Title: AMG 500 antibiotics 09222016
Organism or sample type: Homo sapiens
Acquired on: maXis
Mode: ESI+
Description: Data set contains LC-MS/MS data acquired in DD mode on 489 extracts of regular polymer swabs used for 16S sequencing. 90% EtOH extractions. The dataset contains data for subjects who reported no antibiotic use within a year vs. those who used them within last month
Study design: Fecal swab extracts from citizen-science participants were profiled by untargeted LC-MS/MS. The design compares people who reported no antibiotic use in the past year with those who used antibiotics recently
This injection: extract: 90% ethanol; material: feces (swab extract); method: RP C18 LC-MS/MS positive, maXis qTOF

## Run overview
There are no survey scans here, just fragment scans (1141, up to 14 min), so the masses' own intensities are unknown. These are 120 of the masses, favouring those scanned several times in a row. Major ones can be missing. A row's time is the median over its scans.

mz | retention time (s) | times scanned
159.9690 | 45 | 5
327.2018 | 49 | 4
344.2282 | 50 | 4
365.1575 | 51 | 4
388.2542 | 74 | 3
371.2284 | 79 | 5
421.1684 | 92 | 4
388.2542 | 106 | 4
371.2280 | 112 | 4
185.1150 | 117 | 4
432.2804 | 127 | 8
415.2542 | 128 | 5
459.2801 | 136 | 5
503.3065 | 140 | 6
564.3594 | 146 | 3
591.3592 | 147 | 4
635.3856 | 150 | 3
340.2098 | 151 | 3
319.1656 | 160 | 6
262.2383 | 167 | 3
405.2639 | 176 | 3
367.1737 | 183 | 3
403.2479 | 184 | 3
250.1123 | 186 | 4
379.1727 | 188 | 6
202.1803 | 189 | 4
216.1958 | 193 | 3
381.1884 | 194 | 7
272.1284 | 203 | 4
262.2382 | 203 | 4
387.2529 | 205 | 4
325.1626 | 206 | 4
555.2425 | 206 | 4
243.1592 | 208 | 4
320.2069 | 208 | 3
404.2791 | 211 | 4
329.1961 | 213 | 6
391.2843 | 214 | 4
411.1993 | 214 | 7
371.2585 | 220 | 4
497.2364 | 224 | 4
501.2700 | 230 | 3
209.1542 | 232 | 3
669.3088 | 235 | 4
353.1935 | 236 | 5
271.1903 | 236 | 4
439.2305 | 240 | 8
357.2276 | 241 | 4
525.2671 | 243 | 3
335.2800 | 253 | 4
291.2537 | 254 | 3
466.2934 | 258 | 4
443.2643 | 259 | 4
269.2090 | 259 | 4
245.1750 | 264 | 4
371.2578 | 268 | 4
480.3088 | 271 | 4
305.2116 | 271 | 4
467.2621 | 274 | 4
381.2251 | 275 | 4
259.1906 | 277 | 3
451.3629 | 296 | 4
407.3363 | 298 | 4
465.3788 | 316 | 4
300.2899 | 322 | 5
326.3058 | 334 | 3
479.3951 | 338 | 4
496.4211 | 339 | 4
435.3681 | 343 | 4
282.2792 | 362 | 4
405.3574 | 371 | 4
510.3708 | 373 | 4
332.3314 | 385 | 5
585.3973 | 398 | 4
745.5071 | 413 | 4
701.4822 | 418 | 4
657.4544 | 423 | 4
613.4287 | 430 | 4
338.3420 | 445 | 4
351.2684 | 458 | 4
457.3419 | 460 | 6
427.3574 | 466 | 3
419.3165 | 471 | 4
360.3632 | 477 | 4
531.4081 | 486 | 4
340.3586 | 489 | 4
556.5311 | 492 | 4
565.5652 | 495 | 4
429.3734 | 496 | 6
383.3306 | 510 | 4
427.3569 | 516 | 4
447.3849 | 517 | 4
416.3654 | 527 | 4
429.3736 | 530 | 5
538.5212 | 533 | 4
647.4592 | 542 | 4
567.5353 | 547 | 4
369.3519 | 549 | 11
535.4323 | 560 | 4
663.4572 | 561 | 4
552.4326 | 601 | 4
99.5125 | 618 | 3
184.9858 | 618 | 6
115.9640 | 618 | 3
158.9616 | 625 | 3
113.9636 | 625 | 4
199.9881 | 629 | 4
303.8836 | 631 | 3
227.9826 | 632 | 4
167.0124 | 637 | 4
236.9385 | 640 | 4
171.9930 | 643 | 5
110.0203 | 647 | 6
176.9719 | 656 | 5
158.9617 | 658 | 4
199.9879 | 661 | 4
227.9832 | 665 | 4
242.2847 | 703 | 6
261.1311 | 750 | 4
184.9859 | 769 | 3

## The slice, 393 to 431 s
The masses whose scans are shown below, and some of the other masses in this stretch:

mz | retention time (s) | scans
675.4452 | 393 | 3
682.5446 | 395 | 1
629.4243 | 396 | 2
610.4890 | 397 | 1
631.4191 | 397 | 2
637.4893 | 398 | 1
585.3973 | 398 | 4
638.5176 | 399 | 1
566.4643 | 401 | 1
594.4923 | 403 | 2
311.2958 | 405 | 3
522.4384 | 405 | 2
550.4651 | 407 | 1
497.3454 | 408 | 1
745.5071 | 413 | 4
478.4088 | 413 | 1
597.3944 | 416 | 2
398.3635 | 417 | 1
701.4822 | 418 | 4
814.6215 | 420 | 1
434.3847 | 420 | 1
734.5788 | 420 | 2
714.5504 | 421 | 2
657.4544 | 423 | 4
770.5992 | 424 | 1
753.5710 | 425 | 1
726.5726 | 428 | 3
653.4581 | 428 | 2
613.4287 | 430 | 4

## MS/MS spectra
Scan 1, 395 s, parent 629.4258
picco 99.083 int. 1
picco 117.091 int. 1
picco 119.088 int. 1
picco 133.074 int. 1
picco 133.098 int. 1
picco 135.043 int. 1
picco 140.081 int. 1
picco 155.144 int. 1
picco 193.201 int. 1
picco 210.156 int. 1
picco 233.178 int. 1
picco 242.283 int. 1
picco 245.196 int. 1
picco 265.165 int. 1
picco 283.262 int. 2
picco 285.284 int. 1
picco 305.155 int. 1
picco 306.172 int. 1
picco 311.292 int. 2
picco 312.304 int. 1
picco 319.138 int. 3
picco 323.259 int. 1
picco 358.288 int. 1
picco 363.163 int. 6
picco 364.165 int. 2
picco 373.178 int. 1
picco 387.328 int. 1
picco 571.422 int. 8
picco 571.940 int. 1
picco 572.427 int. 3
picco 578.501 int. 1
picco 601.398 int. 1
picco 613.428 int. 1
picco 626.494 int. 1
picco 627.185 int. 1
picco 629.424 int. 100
Tentatively CCCCCCCCCCCCCCCCCC(=O)OCCOCCOCCOCCOCCOCCOCC(=O)O or a related isomer (C32H62O10, [M+Na]+). A better scan would help confirm this. Confidence 0.57.
Assigned peaks: m/z 629.424 C32H62NaO10+ precursor | m/z 571.422 C32H59O8+ | m/z 323.259 C20H35O3+ | m/z 311.292 C20H39O2+ | m/z 283.262 C18H35O2+ | m/z 265.165 C12H25O6+ | m/z 135.043 C8H7O2+ | m/z 117.091 C6H13O2+

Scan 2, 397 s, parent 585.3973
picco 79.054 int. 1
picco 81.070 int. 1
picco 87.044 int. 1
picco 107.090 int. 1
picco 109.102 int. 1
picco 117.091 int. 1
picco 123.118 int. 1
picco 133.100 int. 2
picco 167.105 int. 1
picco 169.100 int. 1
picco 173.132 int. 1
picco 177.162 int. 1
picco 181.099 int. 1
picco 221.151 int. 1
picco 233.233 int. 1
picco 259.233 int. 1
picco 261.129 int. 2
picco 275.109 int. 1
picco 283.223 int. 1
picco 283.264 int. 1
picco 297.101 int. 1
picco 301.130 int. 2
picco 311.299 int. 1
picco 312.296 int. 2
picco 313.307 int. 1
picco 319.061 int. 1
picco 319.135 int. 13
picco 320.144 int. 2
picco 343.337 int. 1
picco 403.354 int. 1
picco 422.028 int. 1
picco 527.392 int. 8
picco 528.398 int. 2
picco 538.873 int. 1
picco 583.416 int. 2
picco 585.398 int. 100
Tentatively CCCCCCCCCCCCCCCCCC(=O)OCCOCCOCCOCCOCCOCC(=O)O or a related isomer (C30H58O9, [M+Na]+). Confidence 0.64.
Assigned peaks: m/z 585.398 C30H58NaO9+ precursor | m/z 319.135 C12H24NaO8+ | m/z 301.130 C14H21O7+ | m/z 283.264 C18H35O2+ | m/z 283.223 C15H32NaO3+ | m/z 275.109 C10H20NaO7+ | m/z 221.151 C12H22NaO2+ | m/z 173.132 C13H17+ | m/z 169.100 C13H13+ | m/z 167.105 C8H16NaO2+ | m/z 117.091 C6H13O2+ | m/z 109.102 C8H13+ | m/z 87.044 C4H7O2+ | m/z 81.070 C6H9+ | m/z 79.054 C6H7+

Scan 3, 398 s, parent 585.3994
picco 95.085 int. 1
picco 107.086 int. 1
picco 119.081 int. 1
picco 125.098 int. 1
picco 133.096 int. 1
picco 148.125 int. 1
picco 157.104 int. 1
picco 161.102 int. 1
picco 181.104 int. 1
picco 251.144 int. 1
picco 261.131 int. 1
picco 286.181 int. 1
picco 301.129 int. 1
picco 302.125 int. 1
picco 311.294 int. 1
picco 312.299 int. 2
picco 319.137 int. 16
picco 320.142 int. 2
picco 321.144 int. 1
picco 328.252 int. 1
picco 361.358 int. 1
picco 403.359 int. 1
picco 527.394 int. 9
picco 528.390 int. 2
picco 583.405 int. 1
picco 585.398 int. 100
Tentatively CCCCCCCCCCCCCCCCCC(=O)OCCOCCOCCOCCOCCOCC(=O)O or a related isomer (C30H58O9, [M+Na]+). Confidence 0.68.
Assigned peaks: m/z 585.398 C30H58NaO9+ precursor | m/z 403.359 C27H47O2+ | m/z 311.294 C20H39O2+ | m/z 301.129 C14H21O7+ | m/z 261.131 C10H22NaO6+ | m/z 107.086 C8H11+ | m/z 95.085 C7H11+

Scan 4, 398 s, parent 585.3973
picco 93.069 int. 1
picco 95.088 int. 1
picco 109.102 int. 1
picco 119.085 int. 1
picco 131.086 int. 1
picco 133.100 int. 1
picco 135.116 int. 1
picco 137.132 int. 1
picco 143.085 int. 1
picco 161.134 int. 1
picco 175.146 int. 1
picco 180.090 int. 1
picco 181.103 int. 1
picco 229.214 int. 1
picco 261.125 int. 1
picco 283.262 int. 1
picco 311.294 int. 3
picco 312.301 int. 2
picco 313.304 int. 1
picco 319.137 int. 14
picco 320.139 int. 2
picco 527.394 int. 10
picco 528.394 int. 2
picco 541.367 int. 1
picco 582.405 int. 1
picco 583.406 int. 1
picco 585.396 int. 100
Tentatively CCCCCCCCCCCCCCCCCC(=O)OCCOCCOCCOCCOCCOCC(=O)O or a related isomer (C30H58O9, [M+Na]+). Confidence 0.67. Likely class: Carboxylic acids and derivatives.
Assigned peaks: m/z 585.396 C30H58NaO9+ precursor | m/z 311.294 C20H39O2+ | m/z 283.262 C18H35O2+ | m/z 143.085 C11H11+ | m/z 137.132 C10H17+ | m/z 131.086 C10H11+ | m/z 109.102 C8H13+

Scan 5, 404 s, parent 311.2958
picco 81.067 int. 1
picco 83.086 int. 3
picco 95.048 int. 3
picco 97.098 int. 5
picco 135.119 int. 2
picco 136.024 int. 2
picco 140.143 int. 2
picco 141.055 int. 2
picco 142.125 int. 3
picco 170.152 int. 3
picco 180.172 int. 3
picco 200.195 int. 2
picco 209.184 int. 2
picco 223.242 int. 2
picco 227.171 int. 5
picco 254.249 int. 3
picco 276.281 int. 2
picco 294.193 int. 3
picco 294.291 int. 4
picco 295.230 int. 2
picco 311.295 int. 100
Composition C20H39O2+; not identified further. A better scan would help confirm this.

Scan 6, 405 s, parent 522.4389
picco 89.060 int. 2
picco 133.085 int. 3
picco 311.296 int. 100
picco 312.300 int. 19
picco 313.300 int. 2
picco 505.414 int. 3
Composition C28H60NO7+; not identified further. Much of the strong signal is not assigned to this ion.

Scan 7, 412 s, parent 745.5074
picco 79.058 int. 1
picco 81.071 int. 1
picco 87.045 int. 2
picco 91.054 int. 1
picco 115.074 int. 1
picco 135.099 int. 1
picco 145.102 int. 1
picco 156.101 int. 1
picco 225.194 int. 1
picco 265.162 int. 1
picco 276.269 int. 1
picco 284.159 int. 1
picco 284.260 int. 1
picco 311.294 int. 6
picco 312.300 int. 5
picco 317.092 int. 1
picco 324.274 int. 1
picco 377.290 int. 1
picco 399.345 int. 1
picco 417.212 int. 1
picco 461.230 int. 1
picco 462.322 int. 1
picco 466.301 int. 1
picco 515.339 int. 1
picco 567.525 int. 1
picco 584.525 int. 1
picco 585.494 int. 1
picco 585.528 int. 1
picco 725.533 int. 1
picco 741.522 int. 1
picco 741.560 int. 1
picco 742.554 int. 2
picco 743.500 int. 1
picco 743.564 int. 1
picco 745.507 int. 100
Best ion formula, uncertain: C38H74NaO12+. A better scan would help confirm this.

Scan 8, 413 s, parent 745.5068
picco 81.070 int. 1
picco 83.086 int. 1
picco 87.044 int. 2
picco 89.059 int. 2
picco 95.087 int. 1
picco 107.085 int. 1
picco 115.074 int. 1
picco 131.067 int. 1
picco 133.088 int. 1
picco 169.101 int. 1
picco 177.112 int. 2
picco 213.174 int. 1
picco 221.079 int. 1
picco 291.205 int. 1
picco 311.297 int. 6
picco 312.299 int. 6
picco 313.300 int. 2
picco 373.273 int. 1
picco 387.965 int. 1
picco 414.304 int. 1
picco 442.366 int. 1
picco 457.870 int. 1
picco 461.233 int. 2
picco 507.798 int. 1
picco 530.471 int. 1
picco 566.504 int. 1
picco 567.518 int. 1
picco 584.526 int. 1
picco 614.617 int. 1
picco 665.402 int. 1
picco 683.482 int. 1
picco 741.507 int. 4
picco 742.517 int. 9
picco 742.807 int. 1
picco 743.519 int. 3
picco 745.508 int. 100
Best ion formula, uncertain: C38H74NaO12+. A better scan would help confirm this.

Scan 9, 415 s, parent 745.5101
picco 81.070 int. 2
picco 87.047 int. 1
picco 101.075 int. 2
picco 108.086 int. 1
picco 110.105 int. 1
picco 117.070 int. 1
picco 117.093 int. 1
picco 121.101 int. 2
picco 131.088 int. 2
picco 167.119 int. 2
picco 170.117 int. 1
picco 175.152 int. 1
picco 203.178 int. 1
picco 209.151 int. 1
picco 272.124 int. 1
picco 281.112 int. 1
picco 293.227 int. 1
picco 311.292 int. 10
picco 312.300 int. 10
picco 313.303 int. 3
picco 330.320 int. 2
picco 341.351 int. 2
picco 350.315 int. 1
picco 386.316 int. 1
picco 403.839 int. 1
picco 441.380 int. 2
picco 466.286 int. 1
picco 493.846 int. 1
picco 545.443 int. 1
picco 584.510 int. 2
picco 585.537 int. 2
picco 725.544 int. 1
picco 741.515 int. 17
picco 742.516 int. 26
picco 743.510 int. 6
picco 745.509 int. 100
Best ion formula, uncertain: C38H74NaO12+. A better scan would help confirm this.

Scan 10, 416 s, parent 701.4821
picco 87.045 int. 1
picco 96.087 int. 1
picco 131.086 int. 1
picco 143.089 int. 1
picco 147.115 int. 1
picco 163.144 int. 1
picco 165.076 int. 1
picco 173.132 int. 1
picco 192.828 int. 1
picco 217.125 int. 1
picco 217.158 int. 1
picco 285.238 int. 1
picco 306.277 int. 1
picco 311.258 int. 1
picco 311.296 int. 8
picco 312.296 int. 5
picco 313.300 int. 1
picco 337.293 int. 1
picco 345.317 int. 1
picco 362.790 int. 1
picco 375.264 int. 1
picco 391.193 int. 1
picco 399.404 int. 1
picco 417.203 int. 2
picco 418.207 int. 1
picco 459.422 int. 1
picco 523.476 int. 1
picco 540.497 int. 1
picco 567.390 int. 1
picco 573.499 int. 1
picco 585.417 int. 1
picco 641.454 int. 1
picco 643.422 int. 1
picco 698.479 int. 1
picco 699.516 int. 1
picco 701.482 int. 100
Best ion formula, uncertain: C36H70NaO11+. A better scan would help confirm this.

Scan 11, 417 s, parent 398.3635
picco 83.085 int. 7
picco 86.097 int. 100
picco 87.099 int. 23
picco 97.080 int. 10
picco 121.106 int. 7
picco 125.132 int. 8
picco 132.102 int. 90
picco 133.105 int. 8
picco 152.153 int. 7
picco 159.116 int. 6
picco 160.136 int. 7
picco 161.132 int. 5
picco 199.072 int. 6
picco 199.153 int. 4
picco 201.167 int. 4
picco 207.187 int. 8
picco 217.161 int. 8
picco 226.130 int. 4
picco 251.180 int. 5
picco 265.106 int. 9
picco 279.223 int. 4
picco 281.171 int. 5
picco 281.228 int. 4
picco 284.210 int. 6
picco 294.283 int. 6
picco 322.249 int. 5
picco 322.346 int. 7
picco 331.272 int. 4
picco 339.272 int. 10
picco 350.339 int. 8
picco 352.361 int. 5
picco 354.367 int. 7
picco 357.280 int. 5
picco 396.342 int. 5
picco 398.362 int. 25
Tentatively 4-methyl-2-(octadecanoylamino)pentanoic acid, CCCCCCCCCCCCCCCCCC(=O)NC(CC(C)C)C(=O)O or a related isomer (C24H47NO3, [M+H]+). Confidence 0.58.
Chance of each structure for C24H47NO3 [M+H]+: 4-methyl-2-(octadecanoylamino)pentanoic acid, CCCCCCCCCCCCCCCCCC(=O)NC(CC(C)C)C(=O)O 0.14 | 2-(octadecanoylamino)hexanoic acid, CCCCCCCCCCCCCCCCCC(=O)NC(CCCC)C(=O)O 0.05 | none of these 0.81
Assigned peaks: m/z 398.362 C24H48NO3+ precursor | m/z 322.346 C22H44N+ | m/z 161.132 C12H17+ | m/z 159.116 C12H15+ | m/z 132.102 C6H14NO2+ | m/z 125.132 C9H17+ | m/z 86.097 C5H12N+ | m/z 83.085 C6H11+

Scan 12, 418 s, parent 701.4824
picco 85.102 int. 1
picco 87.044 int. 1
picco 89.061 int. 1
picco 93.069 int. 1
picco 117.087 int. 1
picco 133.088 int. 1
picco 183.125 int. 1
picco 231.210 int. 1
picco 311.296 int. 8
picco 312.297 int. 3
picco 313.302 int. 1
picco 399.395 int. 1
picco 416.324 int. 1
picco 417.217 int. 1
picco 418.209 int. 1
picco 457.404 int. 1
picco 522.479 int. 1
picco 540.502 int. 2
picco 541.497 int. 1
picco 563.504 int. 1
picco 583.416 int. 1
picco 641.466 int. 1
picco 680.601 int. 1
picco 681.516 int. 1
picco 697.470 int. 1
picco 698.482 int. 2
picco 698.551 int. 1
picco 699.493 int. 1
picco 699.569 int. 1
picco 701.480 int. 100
Best ion formula, uncertain: C36H70NaO11+. A better scan would help confirm this.

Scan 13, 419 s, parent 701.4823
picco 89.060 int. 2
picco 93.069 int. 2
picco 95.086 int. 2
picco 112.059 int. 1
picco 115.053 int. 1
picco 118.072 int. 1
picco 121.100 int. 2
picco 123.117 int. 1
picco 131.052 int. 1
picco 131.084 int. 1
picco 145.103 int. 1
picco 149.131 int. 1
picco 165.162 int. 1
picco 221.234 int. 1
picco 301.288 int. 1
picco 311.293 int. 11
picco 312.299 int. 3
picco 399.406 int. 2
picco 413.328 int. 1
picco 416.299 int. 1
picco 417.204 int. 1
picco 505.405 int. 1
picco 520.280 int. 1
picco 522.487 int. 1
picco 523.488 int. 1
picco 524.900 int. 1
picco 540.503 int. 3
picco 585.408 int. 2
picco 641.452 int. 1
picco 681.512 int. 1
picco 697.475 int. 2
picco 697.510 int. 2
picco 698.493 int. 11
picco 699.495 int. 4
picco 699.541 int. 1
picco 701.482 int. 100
Best ion formula, uncertain: C36H70NaO11+. A better scan would help confirm this.

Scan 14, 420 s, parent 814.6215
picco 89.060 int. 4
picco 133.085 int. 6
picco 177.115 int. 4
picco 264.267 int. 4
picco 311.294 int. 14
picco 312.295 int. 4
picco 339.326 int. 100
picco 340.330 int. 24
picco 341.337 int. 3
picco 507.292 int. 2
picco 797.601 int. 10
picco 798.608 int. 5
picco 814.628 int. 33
Likely formula C42H84O13 ([M+NH4]+, ion C42H88NO13+). Confidence 0.80.
Chance of each structure for C42H84O13 [M+NH4]+: CCCCCCCCCCCCCCCCCCCC(=O)OCCOCCOCCOCCOCCOCCOCCOCCOCCOCCOCCO (in silico) 0.19 | none of these 0.81
Assigned peaks: m/z 814.628 C42H88NO13+ precursor | m/z 797.601 C42H85O13+ | m/z 339.326 C22H43O2+ | m/z 311.294 C20H39O2+ | m/z 264.267 C18H34N+ | m/z 133.085 C6H13O3+

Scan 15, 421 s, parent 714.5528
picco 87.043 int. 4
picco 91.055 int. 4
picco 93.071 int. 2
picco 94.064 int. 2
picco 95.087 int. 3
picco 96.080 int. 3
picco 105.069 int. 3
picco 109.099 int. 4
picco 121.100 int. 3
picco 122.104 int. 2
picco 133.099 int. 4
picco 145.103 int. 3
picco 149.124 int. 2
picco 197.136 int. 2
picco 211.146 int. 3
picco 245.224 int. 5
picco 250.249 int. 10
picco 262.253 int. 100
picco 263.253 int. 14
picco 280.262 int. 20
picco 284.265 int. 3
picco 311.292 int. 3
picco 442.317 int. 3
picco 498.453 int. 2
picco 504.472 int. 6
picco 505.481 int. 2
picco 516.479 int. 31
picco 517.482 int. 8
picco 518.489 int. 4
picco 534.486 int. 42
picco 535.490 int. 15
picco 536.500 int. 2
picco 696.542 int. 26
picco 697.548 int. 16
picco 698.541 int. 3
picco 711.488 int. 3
Tentatively the lipid HexCer 34:2;O3 (C40H75NO9, [M+H]+). Confidence 0.59.
Assigned peaks: m/z 697.548 C40H75NO8+• | m/z 696.542 C40H74NO8+ | m/z 534.486 C34H64NO3+ | m/z 516.479 C34H62NO2+ | m/z 280.262 C18H34NO+ | m/z 262.253 C18H32N+

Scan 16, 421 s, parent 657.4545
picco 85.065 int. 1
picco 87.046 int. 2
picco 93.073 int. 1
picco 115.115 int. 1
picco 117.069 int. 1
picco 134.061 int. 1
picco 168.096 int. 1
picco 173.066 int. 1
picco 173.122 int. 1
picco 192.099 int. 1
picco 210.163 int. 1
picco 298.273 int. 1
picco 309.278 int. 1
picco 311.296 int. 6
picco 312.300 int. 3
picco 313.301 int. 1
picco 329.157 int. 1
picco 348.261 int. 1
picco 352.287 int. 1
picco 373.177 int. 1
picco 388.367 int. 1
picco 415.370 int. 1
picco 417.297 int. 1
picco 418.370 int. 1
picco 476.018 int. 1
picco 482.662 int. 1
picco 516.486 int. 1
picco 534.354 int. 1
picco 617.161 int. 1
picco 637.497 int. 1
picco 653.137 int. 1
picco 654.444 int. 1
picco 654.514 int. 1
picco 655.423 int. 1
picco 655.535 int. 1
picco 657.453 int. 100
Composition C34H66NaO10+; not identified further. A better scan would help confirm this.

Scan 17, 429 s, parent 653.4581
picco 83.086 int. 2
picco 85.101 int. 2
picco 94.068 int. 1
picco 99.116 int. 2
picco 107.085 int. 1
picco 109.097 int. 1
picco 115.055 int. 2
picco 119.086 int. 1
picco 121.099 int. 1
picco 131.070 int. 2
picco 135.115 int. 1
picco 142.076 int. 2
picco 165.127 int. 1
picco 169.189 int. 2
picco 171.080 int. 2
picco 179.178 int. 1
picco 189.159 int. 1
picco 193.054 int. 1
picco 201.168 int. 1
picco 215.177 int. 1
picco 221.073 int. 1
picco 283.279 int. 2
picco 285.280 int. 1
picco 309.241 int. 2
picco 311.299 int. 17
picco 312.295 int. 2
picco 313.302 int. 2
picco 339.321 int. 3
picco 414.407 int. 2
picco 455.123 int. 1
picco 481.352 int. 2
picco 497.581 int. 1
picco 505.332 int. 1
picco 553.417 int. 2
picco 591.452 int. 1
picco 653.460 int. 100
Low-mass fragments fit 119.086 C9H11+, 107.085 C8H11+, 85.101 C6H13+, 83.086 C6H11+. No formula scored well. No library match.

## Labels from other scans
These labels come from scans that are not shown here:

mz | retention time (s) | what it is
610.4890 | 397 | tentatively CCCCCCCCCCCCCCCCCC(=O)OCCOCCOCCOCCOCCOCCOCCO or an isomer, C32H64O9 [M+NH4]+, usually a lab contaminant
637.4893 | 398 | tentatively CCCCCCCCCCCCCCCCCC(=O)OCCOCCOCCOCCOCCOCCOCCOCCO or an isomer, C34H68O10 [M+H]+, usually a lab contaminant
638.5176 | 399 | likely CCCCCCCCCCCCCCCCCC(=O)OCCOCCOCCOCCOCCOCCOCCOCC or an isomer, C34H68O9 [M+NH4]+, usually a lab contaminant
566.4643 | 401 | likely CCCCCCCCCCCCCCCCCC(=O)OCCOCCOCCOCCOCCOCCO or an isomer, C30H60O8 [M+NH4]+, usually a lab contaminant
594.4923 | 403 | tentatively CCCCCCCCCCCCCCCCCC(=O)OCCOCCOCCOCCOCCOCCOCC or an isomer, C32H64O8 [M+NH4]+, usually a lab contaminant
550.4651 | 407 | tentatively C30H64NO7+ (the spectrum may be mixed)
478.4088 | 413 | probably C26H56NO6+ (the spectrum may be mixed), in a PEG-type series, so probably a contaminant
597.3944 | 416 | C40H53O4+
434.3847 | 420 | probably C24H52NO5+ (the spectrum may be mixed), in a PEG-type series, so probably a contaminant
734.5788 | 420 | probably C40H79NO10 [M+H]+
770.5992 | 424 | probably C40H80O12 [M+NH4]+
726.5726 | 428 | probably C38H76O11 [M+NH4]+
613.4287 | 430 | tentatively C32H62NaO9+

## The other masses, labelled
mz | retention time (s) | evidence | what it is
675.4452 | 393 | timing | probably [M+K]+ of the molecule that gives 637.4893 (C34H68O10), usually a lab contaminant
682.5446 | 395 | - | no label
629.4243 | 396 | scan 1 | tentatively CCCCCCCCCCCCCCCCCC(=O)OCCOCCOCCOCCOCCOCCOCC(=O)O or an isomer, C32H62O10 [M+Na]+, usually a lab contaminant
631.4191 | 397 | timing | probably [M+K]+ of the molecule that gives 610.4890 (tentatively CCCCCCCCCCCCCCCCCC(=O)OCCOCCOCCOCCOCCOCCOCCO or an isomer), usually a lab contaminant
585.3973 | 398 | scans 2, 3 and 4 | tentatively CCCCCCCCCCCCCCCCCC(=O)OCCOCCOCCOCCOCCOCC(=O)O or an isomer, C30H58O9 [M+Na]+, usually a lab contaminant
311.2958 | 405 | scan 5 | probably C20H39O2+
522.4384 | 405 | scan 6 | probably C28H60NO7+ (the spectrum may be mixed), in a PEG-type series, so probably a contaminant
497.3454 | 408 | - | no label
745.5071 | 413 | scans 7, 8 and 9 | tentatively C38H74NaO12+
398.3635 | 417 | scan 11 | tentatively 4-methyl-2-(octadecanoylamino)pentanoic acid or an isomer, C24H47NO3 [M+H]+
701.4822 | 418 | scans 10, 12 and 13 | tentatively C36H70NaO11+
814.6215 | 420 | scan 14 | probably C42H84O13 [M+NH4]+
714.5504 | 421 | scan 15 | tentatively HexCer 34:2;O3, C40H75NO9 [M+H]+
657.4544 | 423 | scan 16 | probably C34H66NaO10+
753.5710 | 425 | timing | probably [M+H]+ of the molecule that gives 770.5992 (C40H80O12)
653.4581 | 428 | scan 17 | no label

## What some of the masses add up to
- At 397 s, 2 masses probably come from one molecule, tentatively CCCCCCCCCCCCCCCCCC(=O)OCCOCCOCCOCCOCCOCCOCCO or an isomer (C32H64O9), usually a lab contaminant: 610.4890 [M+NH4]+ and 631.4191 [M+K]+.
- At 398 s, 2 masses probably come from one molecule, tentatively CCCCCCCCCCCCCCCCCC(=O)OCCOCCOCCOCCOCCOCCOCCOCCO or an isomer (C34H68O10), usually a lab contaminant: 637.4893 [M+H]+ and 675.4452 [M+K]+.
- At 424 s, 2 masses probably come from one molecule, C40H80O12: 770.5992 [M+NH4]+ and 753.5710 [M+H]+.